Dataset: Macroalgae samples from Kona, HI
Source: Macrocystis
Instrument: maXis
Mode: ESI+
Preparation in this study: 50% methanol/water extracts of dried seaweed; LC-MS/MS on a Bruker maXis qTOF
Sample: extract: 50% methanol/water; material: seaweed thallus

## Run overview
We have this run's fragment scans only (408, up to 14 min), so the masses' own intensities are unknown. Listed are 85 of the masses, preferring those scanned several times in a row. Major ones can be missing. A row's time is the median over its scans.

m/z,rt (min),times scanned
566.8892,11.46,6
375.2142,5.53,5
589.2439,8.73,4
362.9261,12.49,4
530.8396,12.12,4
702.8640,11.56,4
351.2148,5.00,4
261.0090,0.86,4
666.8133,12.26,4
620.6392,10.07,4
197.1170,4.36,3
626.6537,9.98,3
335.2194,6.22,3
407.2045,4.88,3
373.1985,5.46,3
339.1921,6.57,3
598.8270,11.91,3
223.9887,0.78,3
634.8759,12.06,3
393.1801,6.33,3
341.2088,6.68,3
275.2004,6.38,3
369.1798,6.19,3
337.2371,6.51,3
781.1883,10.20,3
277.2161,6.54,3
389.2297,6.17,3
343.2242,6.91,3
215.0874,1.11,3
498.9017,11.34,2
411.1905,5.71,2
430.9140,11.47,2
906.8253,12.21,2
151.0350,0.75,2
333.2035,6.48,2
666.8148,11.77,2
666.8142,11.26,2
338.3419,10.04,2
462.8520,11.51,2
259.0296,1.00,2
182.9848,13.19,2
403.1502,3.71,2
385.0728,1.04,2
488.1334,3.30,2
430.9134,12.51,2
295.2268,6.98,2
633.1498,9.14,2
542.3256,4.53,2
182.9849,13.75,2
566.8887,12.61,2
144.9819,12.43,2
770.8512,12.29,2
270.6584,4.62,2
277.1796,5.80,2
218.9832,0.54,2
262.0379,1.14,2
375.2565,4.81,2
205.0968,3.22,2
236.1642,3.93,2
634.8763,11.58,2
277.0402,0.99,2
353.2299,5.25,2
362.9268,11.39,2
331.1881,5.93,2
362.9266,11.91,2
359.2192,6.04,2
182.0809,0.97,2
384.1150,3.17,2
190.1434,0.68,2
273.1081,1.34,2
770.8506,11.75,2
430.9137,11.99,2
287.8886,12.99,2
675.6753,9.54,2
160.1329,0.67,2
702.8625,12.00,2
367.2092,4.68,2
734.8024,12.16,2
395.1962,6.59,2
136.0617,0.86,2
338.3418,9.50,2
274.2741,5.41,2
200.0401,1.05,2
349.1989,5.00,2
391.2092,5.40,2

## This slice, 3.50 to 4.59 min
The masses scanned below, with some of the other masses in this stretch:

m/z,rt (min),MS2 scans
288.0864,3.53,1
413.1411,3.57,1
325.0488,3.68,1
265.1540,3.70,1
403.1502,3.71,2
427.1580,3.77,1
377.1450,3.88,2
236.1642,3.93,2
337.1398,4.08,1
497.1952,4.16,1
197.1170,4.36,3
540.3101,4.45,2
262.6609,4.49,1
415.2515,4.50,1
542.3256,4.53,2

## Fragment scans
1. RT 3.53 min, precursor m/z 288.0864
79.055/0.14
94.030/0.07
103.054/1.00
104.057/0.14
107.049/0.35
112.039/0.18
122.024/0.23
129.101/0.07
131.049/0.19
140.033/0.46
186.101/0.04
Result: Likely formula C15H13NO5 ([M+H]+, ion C15H14NO5+).
Possible structures for C15H13NO5 [M+H]+ (probability):
- O=C(OC(Cc1ccccc1)C(=O)O)c1cccnc1O (in silico) 16%
- O=C(O)c1ccc(=O)n(C(Cc2ccccc2)C(=O)O)c1 7%
- none of these 77%

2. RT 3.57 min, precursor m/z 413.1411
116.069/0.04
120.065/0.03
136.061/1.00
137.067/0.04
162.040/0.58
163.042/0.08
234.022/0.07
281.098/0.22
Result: C15H20N6O8, seen as [M+H]+. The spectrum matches N6-Threonylcarbamoyladenosine, CC(O)C(NC(=O)Nc1ncnc2c1ncn2C1OC(CO)C(O)C1O)C(=O)O (MSI level 2). Compound class: Nucleosides, nucleotides, and analogues > Purine nucleosides.

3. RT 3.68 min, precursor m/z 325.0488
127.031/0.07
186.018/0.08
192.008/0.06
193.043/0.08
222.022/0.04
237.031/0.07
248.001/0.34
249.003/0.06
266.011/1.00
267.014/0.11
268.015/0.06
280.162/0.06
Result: Ion formula probably C13H13N2O6S+.

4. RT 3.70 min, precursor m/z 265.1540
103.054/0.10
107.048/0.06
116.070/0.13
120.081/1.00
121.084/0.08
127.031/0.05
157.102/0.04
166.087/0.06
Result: Likely formula C14H20N2O3 ([M+H]+, ion C14H21N2O3+). Likely class: Carboxylic acids and derivatives. This scan alone may not settle the call.

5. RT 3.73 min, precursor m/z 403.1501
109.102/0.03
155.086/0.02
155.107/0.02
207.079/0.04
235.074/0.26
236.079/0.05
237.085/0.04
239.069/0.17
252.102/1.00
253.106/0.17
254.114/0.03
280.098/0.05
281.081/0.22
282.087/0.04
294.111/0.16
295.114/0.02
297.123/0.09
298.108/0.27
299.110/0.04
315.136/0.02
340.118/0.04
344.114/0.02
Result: Ion formula probably C20H23N2O7+.
Possible structures for C20H22N2O7 [M+H]+ (probability):
- CC(=O)NC(Cc1ccc(O)c(-c2cc(CC(N)C(=O)O)ccc2O)c1)C(=O)O (in silico) 12%
- none of these 88%

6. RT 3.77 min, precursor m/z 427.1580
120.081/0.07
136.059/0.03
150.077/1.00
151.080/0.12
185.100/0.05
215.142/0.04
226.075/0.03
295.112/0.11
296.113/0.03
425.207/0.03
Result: Likely formula C16H22N6O8 ([M+H]+, ion C16H23N6O8+). Likely class: Purine nucleosides.
Possible structures for C16H22N6O8 [M+H]+ (probability):
- CC(O)C(NC(=O)N(C)c1ncnc2c1ncn2C1OC(CO)C(O)C1O)C(=O)O 51%
- CN(C(=O)NC1OCC(O)C1O)c1ncnc2c1ncn2C1OC(CO)C(O)C1O 3%
- none of these 46%

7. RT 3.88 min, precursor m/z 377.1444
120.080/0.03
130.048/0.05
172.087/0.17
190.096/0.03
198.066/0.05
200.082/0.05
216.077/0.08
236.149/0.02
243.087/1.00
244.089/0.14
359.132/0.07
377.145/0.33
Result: Putatively Riboflavin (C17H20N4O6, [M+H]+): Cc1cc2nc3c(=O)[nH]c(=O)nc-3n(CC(O)C(O)C(O)CO)c2cc1C

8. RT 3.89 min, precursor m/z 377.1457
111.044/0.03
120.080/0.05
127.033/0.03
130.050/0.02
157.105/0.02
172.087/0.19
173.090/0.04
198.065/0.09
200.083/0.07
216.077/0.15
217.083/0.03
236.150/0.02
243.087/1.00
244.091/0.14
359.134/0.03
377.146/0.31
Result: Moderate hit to Riboflavin, Cc1cc2nc3c(=O)[nH]c(=O)nc-3n(CC(O)C(O)C(O)CO)c2cc1C; C17H20N4O6 as [M+H]+. The formula is firmer than the structure. Belongs to Organoheterocyclic compounds / Pteridines and derivatives.

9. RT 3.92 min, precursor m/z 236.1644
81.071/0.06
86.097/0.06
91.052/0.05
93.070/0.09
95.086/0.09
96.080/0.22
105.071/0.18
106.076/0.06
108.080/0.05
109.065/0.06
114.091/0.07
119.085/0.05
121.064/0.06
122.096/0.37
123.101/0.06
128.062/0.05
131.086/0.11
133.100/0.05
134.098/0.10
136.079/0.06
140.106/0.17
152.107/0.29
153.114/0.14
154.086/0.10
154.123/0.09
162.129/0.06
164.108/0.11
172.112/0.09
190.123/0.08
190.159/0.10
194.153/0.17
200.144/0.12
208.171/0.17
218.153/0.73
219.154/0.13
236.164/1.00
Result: Losses from the precursor: H2O to 218.153, 2 H2O to 200.144, C2H2O to 194.153, CH2O2 to 190.159. Likely formula C14H21NO2 ([M+H]+, ion C14H22NO2+).
Possible structures for C14H21NO2 [M+H]+ (probability):
- JBIR-54, CCC=CC=CC(C)(O)C1=CC(=O)CC(C)N1 9%
- 7-ethyl-1-azatricyclo[6.4.1.04,13]tridecane-6,12-dione, CCC1C(=O)CC2CCN3C(=O)CCCC1C23 3%
- none of these 88%

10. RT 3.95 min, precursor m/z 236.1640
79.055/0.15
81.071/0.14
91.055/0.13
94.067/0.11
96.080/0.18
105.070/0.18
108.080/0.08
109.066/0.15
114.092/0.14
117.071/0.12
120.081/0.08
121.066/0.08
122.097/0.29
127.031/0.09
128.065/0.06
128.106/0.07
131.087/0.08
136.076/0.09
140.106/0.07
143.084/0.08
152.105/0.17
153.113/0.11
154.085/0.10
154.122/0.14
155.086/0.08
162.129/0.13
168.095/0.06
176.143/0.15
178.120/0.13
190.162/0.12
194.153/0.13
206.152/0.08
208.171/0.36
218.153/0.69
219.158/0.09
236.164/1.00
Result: Composition C14H22NO2+; not identified further.

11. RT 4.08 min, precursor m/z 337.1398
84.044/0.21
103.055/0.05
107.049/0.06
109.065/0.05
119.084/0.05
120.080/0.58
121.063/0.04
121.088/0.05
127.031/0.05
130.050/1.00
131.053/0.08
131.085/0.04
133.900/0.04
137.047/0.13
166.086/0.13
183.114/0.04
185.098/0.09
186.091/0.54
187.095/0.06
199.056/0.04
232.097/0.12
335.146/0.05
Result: Likely formula C16H20N2O6 ([M+H]+, ion C16H21N2O6+). Likely class: Carboxylic acids and derivatives.
Possible structures for C16H20N2O6 [M+H]+ (probability):
- CC(=O)NC(CCC(=O)NC(Cc1ccccc1)C(=O)O)C(=O)O (in silico) 19%
- none of these 81%

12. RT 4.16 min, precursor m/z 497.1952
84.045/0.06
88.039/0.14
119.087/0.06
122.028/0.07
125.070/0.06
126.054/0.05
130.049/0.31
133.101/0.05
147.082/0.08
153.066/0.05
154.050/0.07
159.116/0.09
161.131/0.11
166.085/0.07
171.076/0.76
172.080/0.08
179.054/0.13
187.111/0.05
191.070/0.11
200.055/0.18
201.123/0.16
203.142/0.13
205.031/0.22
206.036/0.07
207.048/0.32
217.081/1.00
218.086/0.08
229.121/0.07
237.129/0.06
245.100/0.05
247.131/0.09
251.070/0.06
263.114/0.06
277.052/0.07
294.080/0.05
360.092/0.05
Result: Ion formula probably C23H33N2O8S+.

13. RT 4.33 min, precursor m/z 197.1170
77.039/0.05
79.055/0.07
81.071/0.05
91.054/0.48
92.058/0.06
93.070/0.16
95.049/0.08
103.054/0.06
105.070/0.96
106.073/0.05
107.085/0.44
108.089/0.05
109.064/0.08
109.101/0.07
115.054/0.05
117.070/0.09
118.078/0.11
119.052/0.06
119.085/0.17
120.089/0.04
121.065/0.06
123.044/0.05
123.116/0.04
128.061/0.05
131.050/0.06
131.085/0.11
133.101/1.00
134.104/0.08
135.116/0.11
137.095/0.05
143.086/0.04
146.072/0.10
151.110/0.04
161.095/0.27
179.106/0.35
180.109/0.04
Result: Level 2: Loliolide | C11H16O3 | [M+H]+ | CC1(C)CC(O)CC2(C)OC(=O)C=C12

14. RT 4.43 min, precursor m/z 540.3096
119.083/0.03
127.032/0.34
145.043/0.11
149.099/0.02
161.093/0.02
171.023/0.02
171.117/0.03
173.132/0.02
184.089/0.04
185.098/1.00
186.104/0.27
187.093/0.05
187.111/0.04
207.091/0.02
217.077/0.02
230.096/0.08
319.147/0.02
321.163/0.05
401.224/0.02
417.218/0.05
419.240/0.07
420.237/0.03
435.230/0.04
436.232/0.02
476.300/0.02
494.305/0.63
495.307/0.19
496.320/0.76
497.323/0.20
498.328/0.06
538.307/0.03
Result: Losses from the precursor: CO2 to 496.320, CH2O2 to 494.305.

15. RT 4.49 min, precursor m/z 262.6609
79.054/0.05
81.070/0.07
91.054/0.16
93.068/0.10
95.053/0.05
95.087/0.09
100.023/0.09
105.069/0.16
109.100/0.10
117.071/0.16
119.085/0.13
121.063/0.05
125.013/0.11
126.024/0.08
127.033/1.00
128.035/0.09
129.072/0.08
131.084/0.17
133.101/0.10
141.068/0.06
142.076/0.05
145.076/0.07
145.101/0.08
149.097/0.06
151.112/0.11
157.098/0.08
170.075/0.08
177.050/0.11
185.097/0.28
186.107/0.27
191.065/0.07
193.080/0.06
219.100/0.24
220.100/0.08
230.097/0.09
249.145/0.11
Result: No confident match or formula.

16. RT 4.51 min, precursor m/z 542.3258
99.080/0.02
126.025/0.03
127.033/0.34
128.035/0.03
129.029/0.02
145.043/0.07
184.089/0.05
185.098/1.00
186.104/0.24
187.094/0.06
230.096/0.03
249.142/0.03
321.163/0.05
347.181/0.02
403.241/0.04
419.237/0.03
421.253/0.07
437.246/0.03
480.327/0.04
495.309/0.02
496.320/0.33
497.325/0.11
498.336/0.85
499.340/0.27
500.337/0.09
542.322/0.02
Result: Losses from the precursor: CO2 to 498.336, CH2O2 to 496.320.

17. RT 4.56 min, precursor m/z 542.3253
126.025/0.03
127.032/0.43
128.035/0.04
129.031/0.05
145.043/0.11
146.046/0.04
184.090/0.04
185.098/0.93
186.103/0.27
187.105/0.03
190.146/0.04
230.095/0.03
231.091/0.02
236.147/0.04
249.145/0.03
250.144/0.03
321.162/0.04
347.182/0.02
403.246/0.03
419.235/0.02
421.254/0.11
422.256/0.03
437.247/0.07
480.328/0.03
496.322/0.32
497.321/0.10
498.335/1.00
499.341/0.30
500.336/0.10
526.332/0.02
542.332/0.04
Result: Losses from the precursor: CO2 to 498.335. Tentative formulas, best first: C27H48N3O6S+ 0.27.

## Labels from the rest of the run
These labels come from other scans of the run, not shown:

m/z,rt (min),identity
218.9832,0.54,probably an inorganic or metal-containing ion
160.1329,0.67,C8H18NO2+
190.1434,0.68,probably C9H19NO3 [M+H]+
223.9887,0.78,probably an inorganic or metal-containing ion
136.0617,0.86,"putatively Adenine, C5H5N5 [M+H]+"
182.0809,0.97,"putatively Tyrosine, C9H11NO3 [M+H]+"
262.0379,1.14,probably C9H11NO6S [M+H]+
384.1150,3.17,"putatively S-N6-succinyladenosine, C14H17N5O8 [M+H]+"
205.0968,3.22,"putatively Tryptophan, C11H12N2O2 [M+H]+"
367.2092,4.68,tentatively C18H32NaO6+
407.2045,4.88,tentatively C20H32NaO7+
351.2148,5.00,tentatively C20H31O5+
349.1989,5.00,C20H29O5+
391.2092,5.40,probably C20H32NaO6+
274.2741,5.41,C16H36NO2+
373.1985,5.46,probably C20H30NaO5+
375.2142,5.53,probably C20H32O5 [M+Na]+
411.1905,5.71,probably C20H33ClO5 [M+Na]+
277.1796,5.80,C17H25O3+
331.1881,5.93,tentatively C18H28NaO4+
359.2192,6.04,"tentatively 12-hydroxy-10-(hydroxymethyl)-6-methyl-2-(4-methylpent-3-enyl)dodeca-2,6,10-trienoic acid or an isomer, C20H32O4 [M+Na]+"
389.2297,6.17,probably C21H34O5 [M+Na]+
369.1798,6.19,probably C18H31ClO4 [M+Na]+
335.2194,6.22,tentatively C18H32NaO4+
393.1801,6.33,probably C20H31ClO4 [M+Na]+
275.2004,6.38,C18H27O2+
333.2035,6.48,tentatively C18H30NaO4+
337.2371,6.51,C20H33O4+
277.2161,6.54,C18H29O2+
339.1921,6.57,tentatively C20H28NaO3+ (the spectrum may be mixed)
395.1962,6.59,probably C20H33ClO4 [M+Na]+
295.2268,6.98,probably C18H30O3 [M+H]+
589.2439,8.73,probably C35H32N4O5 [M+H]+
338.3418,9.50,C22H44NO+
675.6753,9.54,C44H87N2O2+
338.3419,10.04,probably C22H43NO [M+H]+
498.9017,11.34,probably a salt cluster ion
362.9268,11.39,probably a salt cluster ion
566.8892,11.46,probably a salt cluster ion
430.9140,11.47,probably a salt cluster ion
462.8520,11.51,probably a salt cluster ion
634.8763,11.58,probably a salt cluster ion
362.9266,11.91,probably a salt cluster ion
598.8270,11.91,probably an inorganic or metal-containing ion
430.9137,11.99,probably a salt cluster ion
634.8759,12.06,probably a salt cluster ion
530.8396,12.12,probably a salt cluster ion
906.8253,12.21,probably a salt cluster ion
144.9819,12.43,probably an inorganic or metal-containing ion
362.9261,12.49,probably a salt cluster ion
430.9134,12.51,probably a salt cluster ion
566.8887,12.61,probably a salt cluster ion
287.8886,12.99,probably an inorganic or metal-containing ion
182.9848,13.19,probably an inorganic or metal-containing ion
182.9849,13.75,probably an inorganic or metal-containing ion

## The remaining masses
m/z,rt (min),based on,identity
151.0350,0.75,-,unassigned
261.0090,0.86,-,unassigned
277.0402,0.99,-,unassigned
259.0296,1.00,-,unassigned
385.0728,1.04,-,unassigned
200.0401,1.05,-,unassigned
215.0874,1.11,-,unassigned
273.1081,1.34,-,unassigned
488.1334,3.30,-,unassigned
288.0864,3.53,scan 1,probably C15H13NO5 [M+H]+
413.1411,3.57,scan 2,"putatively N6-Threonylcarbamoyladenosine, C15H20N6O8 [M+H]+"
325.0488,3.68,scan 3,tentatively C13H13N2O6S+
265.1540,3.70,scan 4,probably C14H20N2O3 [M+H]+
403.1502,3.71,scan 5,tentatively C20H23N2O7+
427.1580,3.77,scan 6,probably C16H22N6O8 [M+H]+
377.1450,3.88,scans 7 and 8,"putatively Riboflavin, C17H20N4O6 [M+H]+"
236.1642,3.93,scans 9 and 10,probably C14H21NO2 [M+H]+
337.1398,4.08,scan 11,probably C16H20N2O6 [M+H]+
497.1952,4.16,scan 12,tentatively C23H33N2O8S+
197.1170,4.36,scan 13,"putatively Loliolide, C11H16O3 [M+H]+"
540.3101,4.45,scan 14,unassigned
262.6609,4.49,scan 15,unassigned
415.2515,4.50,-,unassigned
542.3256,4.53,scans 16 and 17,unassigned
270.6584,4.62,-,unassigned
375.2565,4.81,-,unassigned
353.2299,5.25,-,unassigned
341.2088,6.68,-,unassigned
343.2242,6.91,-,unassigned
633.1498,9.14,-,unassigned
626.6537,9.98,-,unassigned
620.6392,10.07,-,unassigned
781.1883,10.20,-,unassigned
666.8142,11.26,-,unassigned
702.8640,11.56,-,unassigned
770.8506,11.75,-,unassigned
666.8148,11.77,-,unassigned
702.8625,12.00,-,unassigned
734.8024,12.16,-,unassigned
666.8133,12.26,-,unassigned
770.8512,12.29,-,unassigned